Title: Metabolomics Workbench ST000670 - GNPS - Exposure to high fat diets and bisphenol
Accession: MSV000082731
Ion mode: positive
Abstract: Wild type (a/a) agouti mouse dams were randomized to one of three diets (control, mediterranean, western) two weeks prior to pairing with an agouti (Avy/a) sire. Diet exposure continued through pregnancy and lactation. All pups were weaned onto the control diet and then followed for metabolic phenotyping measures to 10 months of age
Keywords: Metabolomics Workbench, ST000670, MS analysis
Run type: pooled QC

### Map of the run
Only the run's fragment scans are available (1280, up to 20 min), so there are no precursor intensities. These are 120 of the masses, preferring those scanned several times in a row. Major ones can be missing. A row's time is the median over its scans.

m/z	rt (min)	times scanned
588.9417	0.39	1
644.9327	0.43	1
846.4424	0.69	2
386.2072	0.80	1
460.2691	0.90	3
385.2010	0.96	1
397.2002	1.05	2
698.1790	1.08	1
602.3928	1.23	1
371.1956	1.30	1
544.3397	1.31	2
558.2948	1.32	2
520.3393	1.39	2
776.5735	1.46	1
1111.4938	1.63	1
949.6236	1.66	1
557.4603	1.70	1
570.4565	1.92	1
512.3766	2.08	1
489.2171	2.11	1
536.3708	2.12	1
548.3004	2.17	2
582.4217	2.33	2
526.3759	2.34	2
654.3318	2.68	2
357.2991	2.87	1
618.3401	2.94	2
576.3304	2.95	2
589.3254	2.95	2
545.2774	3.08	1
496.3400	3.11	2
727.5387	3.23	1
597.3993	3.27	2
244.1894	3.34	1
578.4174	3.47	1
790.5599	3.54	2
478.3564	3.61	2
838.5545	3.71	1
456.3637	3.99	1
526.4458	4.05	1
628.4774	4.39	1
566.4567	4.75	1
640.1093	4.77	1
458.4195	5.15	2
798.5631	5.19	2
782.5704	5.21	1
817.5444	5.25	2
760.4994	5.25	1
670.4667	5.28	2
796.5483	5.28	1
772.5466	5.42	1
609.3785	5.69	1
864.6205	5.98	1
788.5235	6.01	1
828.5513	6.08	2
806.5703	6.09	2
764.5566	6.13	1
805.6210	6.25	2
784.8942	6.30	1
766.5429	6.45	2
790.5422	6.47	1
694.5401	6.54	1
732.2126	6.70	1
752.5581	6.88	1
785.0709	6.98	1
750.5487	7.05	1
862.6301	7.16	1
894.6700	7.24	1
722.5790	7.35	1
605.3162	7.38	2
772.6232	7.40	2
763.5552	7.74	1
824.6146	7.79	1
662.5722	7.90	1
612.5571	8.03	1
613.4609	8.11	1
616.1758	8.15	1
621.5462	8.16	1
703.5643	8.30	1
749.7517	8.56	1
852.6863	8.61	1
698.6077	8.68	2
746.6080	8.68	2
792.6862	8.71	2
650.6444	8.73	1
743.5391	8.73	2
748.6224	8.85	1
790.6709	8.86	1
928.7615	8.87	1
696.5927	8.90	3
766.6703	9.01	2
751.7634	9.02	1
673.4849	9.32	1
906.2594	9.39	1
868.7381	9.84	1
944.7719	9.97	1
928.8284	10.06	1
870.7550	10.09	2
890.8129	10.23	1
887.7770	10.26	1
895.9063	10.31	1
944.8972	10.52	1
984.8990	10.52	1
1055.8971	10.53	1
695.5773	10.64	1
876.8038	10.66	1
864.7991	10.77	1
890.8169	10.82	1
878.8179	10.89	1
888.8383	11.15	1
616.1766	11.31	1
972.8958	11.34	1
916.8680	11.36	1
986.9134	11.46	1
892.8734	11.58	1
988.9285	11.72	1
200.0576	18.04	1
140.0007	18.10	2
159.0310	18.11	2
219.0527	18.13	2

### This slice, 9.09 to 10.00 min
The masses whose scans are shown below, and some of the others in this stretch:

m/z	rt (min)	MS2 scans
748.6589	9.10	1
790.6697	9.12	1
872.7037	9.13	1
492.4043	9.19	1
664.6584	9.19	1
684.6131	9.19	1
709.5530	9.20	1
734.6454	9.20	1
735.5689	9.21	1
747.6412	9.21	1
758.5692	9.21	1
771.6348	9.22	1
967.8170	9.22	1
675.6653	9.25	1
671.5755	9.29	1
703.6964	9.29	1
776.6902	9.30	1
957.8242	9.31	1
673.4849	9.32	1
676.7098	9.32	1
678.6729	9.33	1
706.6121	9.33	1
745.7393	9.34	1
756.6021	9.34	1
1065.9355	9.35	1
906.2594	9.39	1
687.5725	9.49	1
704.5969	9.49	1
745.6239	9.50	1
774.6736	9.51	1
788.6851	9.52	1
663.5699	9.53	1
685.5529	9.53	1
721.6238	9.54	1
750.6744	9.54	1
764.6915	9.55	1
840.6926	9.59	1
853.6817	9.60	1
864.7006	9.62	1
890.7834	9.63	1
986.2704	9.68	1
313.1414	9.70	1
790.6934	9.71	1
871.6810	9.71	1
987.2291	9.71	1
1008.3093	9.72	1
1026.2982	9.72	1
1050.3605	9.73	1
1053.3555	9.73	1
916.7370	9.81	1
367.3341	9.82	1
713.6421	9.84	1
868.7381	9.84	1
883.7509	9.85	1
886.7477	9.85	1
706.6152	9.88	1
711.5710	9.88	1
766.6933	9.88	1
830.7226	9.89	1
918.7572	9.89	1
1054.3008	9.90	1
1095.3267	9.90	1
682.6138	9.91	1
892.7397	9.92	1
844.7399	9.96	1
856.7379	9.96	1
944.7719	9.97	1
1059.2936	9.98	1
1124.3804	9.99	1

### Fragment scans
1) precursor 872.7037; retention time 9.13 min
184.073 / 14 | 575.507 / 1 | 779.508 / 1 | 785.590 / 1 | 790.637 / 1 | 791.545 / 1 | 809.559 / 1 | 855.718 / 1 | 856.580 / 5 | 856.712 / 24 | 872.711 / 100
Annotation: Ion formula probably C50H99NO8P+.

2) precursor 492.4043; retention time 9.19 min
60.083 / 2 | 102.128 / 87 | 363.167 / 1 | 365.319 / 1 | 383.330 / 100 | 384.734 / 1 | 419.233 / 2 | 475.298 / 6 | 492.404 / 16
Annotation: The ion is C30H54NO4+. (p = 0.96).
Fragment ions:
- m/z 383.330 C27H43O+
- m/z 492.404 C30H54NO4+ precursor

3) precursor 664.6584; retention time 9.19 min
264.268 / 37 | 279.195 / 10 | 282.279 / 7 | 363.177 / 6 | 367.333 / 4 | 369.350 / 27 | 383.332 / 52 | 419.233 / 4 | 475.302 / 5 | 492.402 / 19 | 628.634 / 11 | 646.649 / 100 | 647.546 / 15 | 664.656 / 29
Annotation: Cer 18:1;O2/25:0, C43H85NO3, [M+H]+; ceramide by its class-specific fragments. Double-bond positions are not determined.
Fragment ions:
- m/z 264.268 C18H34N+
- m/z 282.279 C18H36NO+
- m/z 646.649 C43H84NO2+
- m/z 664.656 C43H86NO3+ precursor

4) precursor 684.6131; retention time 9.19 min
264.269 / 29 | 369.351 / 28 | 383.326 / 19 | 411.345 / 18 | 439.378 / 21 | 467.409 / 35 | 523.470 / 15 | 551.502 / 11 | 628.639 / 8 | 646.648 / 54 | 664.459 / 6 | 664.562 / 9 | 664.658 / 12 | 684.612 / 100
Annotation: The ion is C41H82NO6+. (p = 0.99). Class: Glycerolipids.
Fragment ions:
- m/z 264.269 C18H34N+
- m/z 369.351 C27H45+
- m/z 411.345 C25H47O4+
- m/z 439.378 C27H51O4+
- m/z 467.409 C29H55O4+
- m/z 523.470 C33H63O4+
- m/z 551.502 C35H67O4+
- m/z 684.612 C41H82NO6+ precursor

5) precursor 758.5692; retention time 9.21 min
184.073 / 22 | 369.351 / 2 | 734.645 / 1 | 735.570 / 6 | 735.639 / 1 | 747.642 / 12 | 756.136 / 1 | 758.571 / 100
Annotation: Lipid: PC 34:2 (C42H80NO8P, [M+H]+). Sum composition; the individual chains are not resolved.
Fragment ions:
- m/z 184.073 C5H15NO4P+
- m/z 369.351 C27H45+
- m/z 758.571 C42H81NO8P+ precursor

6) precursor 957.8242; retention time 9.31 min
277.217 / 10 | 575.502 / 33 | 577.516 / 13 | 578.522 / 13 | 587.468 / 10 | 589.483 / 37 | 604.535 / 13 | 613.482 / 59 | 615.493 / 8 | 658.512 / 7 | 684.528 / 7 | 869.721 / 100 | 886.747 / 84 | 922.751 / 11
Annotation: Ion formula probably C59H109N2O7+. This ion alone may not settle the call. (p = 0.74).
Fragment ions:
- m/z 277.217 C18H29O2+
- m/z 577.516 C32H69N2O6+
- m/z 587.468 C37H63O5+
- m/z 615.493 C34H67N2O7+
- m/z 869.721 C55H97O7+
- m/z 886.747 C55H100NO7+

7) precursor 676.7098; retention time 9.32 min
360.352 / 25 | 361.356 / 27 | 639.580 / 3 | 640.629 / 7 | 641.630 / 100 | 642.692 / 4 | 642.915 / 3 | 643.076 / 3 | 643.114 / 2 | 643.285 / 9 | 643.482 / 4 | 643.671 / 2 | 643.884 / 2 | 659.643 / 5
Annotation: Likely inorganic or metal-containing ion. (p = 0.80)

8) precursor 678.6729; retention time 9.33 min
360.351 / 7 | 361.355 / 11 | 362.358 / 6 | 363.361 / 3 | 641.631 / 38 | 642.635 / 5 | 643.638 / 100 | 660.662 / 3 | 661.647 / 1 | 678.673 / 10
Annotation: Ion formula probably C44H88NO3+. (p = 0.65).
Fragment ions:
- m/z 643.638 C44H83O2+
- m/z 678.673 C44H88NO3+ precursor

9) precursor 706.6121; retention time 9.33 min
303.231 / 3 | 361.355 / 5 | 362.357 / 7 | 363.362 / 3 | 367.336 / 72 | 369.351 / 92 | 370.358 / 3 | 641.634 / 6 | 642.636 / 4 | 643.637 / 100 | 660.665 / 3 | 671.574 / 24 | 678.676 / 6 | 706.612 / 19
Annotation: The ion is C47H80NO3+. (p = 0.97). Class: Steroids and steroid derivatives.
Fragment ions:
- m/z 367.336 C27H43+
- m/z 369.351 C27H45+
- m/z 671.574 C47H75O2+
- m/z 706.612 C47H80NO3+ precursor

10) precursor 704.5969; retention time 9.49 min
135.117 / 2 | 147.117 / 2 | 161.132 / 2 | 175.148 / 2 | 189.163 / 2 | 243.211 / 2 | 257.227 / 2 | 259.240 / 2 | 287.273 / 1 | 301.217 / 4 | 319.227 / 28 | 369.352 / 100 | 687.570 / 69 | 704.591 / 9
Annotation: Likely the lipid CE 20:5;O (C47H74O3, [M+NH4]+). (p = 0.88).
Fragment ions:
- m/z 319.227 C20H31O3+
- m/z 369.352 C27H45+
- m/z 687.570 C47H75O3+
- m/z 704.591 C47H78NO3+ precursor

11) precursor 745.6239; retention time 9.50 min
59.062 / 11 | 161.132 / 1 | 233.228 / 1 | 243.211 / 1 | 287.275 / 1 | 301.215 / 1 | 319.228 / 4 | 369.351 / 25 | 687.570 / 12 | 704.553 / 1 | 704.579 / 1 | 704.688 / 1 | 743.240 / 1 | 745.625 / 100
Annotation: The ion is C49H81N2O3+. This ion alone may not settle the call. (p = 0.90).
Fragment ions:
- m/z 319.228 C20H31O3+
- m/z 369.351 C27H45+
- m/z 687.570 C47H75O3+
- m/z 745.625 C49H81N2O3+ precursor

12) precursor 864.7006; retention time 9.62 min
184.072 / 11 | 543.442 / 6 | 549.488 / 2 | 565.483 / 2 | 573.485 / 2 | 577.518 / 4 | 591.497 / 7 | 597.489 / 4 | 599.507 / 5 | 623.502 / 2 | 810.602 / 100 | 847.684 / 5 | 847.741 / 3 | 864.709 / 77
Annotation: Ion formula probably C55H94NO6+. Some main peaks are unassigned, so the spectrum may be mixed.

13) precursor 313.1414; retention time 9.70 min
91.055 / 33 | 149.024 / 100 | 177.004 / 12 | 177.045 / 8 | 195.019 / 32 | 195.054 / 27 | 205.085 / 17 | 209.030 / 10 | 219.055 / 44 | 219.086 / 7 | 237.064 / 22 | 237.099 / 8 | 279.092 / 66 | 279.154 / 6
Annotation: [M+H]+ of C19H20O4; probably Benzyl butyl phthalate, CCCCOC(=O)c1ccccc1C(=O)OCc1ccccc1 or a near isomer. Some main peaks are unassigned, so the spectrum may be mixed.

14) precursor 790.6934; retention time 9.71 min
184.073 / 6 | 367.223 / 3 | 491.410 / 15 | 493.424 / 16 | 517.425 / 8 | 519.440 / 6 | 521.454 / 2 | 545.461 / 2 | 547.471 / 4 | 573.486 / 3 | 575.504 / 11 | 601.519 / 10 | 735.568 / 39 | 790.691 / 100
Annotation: Level 3: TG 46:3 | C49H88O6 | [M+NH4]+.
Fragment ions:
- m/z 491.410 C31H55O4+
- m/z 493.424 C31H57O4+
- m/z 517.425 C33H57O4+
- m/z 519.440 C33H59O4+
- m/z 521.454 C33H61O4+
- m/z 547.471 C35H63O4+
- m/z 573.486 C37H65O4+
- m/z 575.504 C37H67O4+
- m/z 601.519 C39H69O4+
- m/z 790.691 C49H92NO6+ precursor

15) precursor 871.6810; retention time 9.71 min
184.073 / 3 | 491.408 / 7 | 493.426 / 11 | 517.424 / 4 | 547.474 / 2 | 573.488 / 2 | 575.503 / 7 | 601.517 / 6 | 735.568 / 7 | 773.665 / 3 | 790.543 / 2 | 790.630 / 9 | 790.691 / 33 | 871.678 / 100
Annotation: Ion formula probably C55H92NaO6+. This ion alone may not settle the call.

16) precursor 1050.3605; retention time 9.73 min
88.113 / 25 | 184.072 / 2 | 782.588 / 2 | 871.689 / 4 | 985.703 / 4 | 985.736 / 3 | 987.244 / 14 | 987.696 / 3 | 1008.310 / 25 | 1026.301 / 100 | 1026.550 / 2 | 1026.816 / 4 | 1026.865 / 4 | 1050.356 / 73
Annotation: Losses from the precursor: C3H6 to 1008.310. Fragments with one fitting formula: 88.113 C5H14N+. No formula scored well. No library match.

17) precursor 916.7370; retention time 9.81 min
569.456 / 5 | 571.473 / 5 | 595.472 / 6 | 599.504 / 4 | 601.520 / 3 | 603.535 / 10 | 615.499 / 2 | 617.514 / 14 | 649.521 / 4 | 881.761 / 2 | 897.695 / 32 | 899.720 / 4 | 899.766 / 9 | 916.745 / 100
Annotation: triacylglycerol; TG 56:10; C59H94O6; [M+NH4]+. Only the total of carbons and double bonds is known.
Fragment ions:
- m/z 569.456 C37H61O4+
- m/z 571.473 C37H63O4+
- m/z 595.472 C39H63O4+
- m/z 599.504 C39H67O4+
- m/z 601.520 C39H69O4+
- m/z 603.535 C39H71O4+
- m/z 615.499 C39H67O5+
- m/z 617.514 C39H69O5+
- m/z 649.521 C43H69O4+
- m/z 916.745 C59H98NO6+ precursor

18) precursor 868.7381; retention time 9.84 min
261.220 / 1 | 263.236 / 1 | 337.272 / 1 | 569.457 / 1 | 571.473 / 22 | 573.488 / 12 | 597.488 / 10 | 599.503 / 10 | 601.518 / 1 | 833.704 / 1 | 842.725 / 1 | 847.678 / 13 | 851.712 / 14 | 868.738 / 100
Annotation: Lipid: TG 52:6 (C55H94O6, [M+NH4]+).
Fragment ions:
- m/z 337.272 C21H37O3+
- m/z 571.473 C37H63O4+
- m/z 573.488 C37H65O4+
- m/z 597.488 C39H65O4+
- m/z 599.503 C39H67O4+
- m/z 833.704 C55H93O5+
- m/z 851.712 C55H95O6+
- m/z 868.738 C55H98NO6+ precursor

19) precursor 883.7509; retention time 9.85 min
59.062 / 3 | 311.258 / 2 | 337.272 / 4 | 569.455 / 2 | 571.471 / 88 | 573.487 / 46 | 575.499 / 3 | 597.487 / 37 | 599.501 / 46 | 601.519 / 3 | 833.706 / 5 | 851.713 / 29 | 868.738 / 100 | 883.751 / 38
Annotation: Ion formula probably C55H99N2O6+. This ion alone may not settle the call. (p = 0.61)

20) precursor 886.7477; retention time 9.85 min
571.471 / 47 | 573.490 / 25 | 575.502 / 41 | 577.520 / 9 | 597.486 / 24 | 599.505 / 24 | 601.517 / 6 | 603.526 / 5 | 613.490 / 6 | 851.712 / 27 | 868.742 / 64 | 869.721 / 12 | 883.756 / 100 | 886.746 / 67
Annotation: The ion is C55H100NO7+. (p = 0.99). Class: Glycerolipids.
Fragment ions:
- m/z 571.471 C37H63O4+
- m/z 573.490 C37H65O4+
- m/z 575.502 C37H67O4+
- m/z 577.520 C37H69O4+
- m/z 597.486 C39H65O4+
- m/z 599.505 C39H67O4+
- m/z 601.517 C39H69O4+
- m/z 851.712 C55H95O6+
- m/z 868.742 C55H98NO6+
- m/z 869.721 C55H97O7+
- m/z 886.746 C55H100NO7+ precursor

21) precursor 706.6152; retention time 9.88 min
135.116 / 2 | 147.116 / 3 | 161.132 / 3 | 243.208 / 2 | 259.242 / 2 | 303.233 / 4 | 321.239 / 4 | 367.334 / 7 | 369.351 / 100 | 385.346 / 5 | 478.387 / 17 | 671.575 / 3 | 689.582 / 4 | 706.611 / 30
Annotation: [M+NH4]+ of CE 20:4;O, C47H76O3. (p = 0.95).
Fragment ions:
- m/z 367.334 C27H43+
- m/z 369.351 C27H45+
- m/z 385.346 C27H45O+
- m/z 706.611 C47H80NO3+ precursor

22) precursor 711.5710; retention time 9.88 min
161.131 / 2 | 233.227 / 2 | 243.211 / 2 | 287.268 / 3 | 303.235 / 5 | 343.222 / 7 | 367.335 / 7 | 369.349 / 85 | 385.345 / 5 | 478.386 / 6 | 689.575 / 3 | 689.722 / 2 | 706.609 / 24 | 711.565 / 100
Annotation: Comes out with scan 21, and the two masses fit one molecule, C47H76O3, as [M+NH4]+ there and [M+Na]+ here. Likely the lipid CE 20:4;O (C47H76O3, [M+Na]+). (p = 0.81).
Fragment ions:
- m/z 343.222 C20H32NaO3+
- m/z 711.565 C47H76NaO3+ precursor

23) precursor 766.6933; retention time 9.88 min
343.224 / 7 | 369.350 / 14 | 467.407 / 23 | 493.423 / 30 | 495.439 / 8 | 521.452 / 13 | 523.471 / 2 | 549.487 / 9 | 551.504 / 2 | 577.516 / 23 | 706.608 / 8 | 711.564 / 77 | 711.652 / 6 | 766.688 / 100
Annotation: Lipid: TG 44:1 (C47H88O6, [M+NH4]+).
Fragment ions:
- m/z 369.350 C27H45+
- m/z 467.407 C29H55O4+
- m/z 493.423 C31H57O4+
- m/z 495.439 C31H59O4+
- m/z 549.487 C35H65O4+
- m/z 577.516 C37H69O4+
- m/z 706.608 C44H82O6+•
- m/z 711.652 C44H87O6+
- m/z 766.688 C47H92NO6+ precursor

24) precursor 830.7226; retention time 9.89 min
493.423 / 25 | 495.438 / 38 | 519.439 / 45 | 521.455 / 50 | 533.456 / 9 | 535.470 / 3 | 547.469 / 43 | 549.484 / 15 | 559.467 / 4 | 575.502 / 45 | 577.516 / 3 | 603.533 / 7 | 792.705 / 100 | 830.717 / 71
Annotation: Level 4: C52H96NO6+.
Fragment ions:
- m/z 493.423 C31H57O4+
- m/z 519.439 C33H59O4+
- m/z 521.455 C33H61O4+
- m/z 533.456 C34H61O4+
- m/z 547.469 C35H63O4+
- m/z 575.502 C37H67O4+
- m/z 603.533 C39H71O4+
- m/z 792.705 C49H94NO6+
- m/z 830.717 C52H96NO6+ precursor

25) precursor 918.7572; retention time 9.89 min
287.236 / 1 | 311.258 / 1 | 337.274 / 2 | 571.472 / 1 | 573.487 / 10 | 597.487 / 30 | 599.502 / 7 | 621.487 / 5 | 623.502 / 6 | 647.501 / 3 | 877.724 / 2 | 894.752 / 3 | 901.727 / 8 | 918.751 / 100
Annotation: Lipid: TG 56:9 (C59H96O6, [M+NH4]+).
Fragment ions:
- m/z 311.258 C19H35O3+
- m/z 337.274 C21H37O3+
- m/z 573.487 C37H65O4+
- m/z 597.487 C39H65O4+
- m/z 599.502 C39H67O4+
- m/z 621.487 C41H65O4+
- m/z 623.502 C41H67O4+
- m/z 647.501 C43H67O4+
- m/z 877.724 C57H97O6+
- m/z 901.727 C59H97O6+
- m/z 918.751 C59H100NO6+ precursor

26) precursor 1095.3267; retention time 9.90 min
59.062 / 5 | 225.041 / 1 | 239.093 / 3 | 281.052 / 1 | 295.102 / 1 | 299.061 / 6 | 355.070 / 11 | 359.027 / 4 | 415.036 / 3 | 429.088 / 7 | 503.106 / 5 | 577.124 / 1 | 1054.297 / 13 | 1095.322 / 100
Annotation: Likely siloxane background ion. (p = 0.95)

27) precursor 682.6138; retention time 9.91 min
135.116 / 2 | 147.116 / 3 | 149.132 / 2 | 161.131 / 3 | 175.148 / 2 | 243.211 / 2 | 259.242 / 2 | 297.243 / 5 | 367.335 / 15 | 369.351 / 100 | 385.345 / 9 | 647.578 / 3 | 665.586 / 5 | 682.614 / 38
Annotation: The ion is C45H80NO3+. (p = 1.00). Class: Steroids and steroid derivatives.
Fragment ions:
- m/z 297.243 C18H33O3+
- m/z 367.335 C27H43+
- m/z 369.351 C27H45+
- m/z 385.345 C27H45O+
- m/z 665.586 C45H77O3+
- m/z 682.614 C45H80NO3+ precursor

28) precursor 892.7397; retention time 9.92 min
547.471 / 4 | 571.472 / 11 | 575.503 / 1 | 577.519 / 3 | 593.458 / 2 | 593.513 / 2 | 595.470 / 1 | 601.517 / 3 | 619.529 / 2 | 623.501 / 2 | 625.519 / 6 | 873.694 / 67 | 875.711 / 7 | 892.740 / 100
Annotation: The ion is C57H98NO6+.

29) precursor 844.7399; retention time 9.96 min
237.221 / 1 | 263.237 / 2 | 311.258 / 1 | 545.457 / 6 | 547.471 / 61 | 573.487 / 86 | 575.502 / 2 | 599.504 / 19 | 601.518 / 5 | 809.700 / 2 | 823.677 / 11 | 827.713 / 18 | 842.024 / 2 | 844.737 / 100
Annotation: Level 3: TG 50:4 | C53H94O6 | [M+NH4]+.
Fragment ions:
- m/z 545.457 C35H61O4+
- m/z 547.471 C35H63O4+
- m/z 573.487 C37H65O4+
- m/z 599.504 C39H67O4+
- m/z 601.518 C39H69O4+
- m/z 827.713 C53H95O6+
- m/z 844.737 C53H98NO6+ precursor

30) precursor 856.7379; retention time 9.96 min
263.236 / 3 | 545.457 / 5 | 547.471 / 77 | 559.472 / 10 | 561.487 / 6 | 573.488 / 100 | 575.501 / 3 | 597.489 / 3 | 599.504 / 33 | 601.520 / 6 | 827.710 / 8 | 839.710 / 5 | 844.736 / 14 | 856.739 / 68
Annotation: Level 3: TG 51:5 | C54H94O6 | [M+NH4]+.
Fragment ions:
- m/z 545.457 C35H61O4+
- m/z 547.471 C35H63O4+
- m/z 559.472 C36H63O4+
- m/z 561.487 C36H65O4+
- m/z 573.488 C37H65O4+
- m/z 599.504 C39H67O4+
- m/z 601.520 C39H69O4+
- m/z 827.710 C53H95O6+
- m/z 839.710 C54H95O6+
- m/z 856.739 C54H98NO6+ precursor

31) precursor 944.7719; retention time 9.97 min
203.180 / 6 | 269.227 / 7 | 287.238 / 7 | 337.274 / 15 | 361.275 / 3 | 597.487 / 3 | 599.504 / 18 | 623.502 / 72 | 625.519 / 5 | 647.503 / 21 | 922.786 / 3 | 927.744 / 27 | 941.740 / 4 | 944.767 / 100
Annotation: triacylglycerol; TG 58:10; C61H98O6; [M+NH4]+.
Fragment ions:
- m/z 203.180 C15H23+
- m/z 269.227 C20H29+
- m/z 287.238 C20H31O+
- m/z 337.274 C21H37O3+
- m/z 361.275 C23H37O3+
- m/z 597.487 C39H65O4+
- m/z 599.504 C39H67O4+
- m/z 623.502 C41H67O4+
- m/z 625.519 C41H69O4+
- m/z 647.503 C43H67O4+
- m/z 927.744 C61H99O6+
- m/z 944.767 C61H102NO6+ precursor

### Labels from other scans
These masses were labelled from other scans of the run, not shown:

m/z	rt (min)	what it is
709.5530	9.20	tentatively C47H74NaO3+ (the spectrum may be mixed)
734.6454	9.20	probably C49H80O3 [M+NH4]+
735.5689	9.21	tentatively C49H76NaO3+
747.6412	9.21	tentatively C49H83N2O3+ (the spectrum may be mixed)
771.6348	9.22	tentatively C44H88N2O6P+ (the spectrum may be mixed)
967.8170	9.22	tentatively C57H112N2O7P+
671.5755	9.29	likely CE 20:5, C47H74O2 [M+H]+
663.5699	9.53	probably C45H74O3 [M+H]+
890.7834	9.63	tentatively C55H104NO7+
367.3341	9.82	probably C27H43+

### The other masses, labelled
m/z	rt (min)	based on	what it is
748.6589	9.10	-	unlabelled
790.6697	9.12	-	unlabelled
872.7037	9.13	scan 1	tentatively C50H99NO8P+
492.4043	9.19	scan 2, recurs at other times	C30H54NO4+ (perhaps background, or a peak's tail)
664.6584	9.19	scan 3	Cer 18:1;O2/25:0, C43H85NO3 [M+H]+
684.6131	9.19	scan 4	C41H82NO6+
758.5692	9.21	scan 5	PC 34:2, C42H80NO8P [M+H]+
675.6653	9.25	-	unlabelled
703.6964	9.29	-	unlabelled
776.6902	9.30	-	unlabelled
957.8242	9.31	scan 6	tentatively C59H109N2O7+
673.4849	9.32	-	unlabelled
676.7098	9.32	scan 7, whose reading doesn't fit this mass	unlabelled
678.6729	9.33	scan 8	tentatively C44H88NO3+
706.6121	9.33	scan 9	C47H80NO3+
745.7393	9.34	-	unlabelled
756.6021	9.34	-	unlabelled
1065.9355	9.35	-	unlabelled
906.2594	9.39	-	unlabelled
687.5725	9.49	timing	probably [M+H]+ of the molecule that gives 704.5969 (likely CE 20:5;O)
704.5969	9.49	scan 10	likely CE 20:5;O, C47H74O3 [M+NH4]+
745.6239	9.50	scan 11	probably C49H81N2O3+
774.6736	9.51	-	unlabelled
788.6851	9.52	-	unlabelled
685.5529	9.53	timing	probably [M+Na]+ of the molecule that gives 663.5699 (C45H74O3)
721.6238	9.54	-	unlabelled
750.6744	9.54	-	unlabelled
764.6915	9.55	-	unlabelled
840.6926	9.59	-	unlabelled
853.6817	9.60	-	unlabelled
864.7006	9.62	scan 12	tentatively C55H94NO6+ (the spectrum may be mixed)
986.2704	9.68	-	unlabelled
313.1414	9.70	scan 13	likely Benzyl butyl phthalate or an isomer, C19H20O4 [M+H]+ (the spectrum may be mixed), usually a lab contaminant
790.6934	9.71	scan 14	TG 46:3, C49H88O6 [M+NH4]+
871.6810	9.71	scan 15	tentatively C55H92NaO6+
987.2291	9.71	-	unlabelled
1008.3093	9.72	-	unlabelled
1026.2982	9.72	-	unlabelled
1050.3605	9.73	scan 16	unlabelled
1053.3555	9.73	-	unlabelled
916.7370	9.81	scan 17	TG 56:10, C59H94O6 [M+NH4]+
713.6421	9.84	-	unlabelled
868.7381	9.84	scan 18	TG 52:6, C55H94O6 [M+NH4]+
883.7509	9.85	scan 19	tentatively C55H99N2O6+
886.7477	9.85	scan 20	C55H100NO7+
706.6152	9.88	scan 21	CE 20:4;O, C47H76O3 [M+NH4]+
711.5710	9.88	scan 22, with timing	probably [M+Na]+ of the molecule that gives 706.6152 (CE 20:4;O)
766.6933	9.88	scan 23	TG 44:1, C47H88O6 [M+NH4]+
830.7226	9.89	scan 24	C52H96NO6+
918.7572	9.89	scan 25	TG 56:9, C59H96O6 [M+NH4]+
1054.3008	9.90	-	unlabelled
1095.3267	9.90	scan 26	probably a siloxane background ion
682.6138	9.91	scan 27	C45H80NO3+
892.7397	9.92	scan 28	probably C57H98NO6+
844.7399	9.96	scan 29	TG 50:4, C53H94O6 [M+NH4]+
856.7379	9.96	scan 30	TG 51:5, C54H94O6 [M+NH4]+
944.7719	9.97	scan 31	TG 58:10, C61H98O6 [M+NH4]+
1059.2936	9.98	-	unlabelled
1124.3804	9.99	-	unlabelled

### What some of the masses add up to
- At 9.49 min, 2 masses probably come from one molecule, likely CE 20:5;O (C47H74O3): 704.5969 [M+NH4]+ and 687.5725 [M+H]+.
- At 9.53 min, 2 masses probably come from one molecule, C45H74O3: 663.5699 [M+H]+ and 685.5529 [M+Na]+.
- At 9.88 min, 2 masses probably come from one molecule, CE 20:4;O (C47H76O3): 706.6152 [M+NH4]+ and 711.5710 [M+Na]+.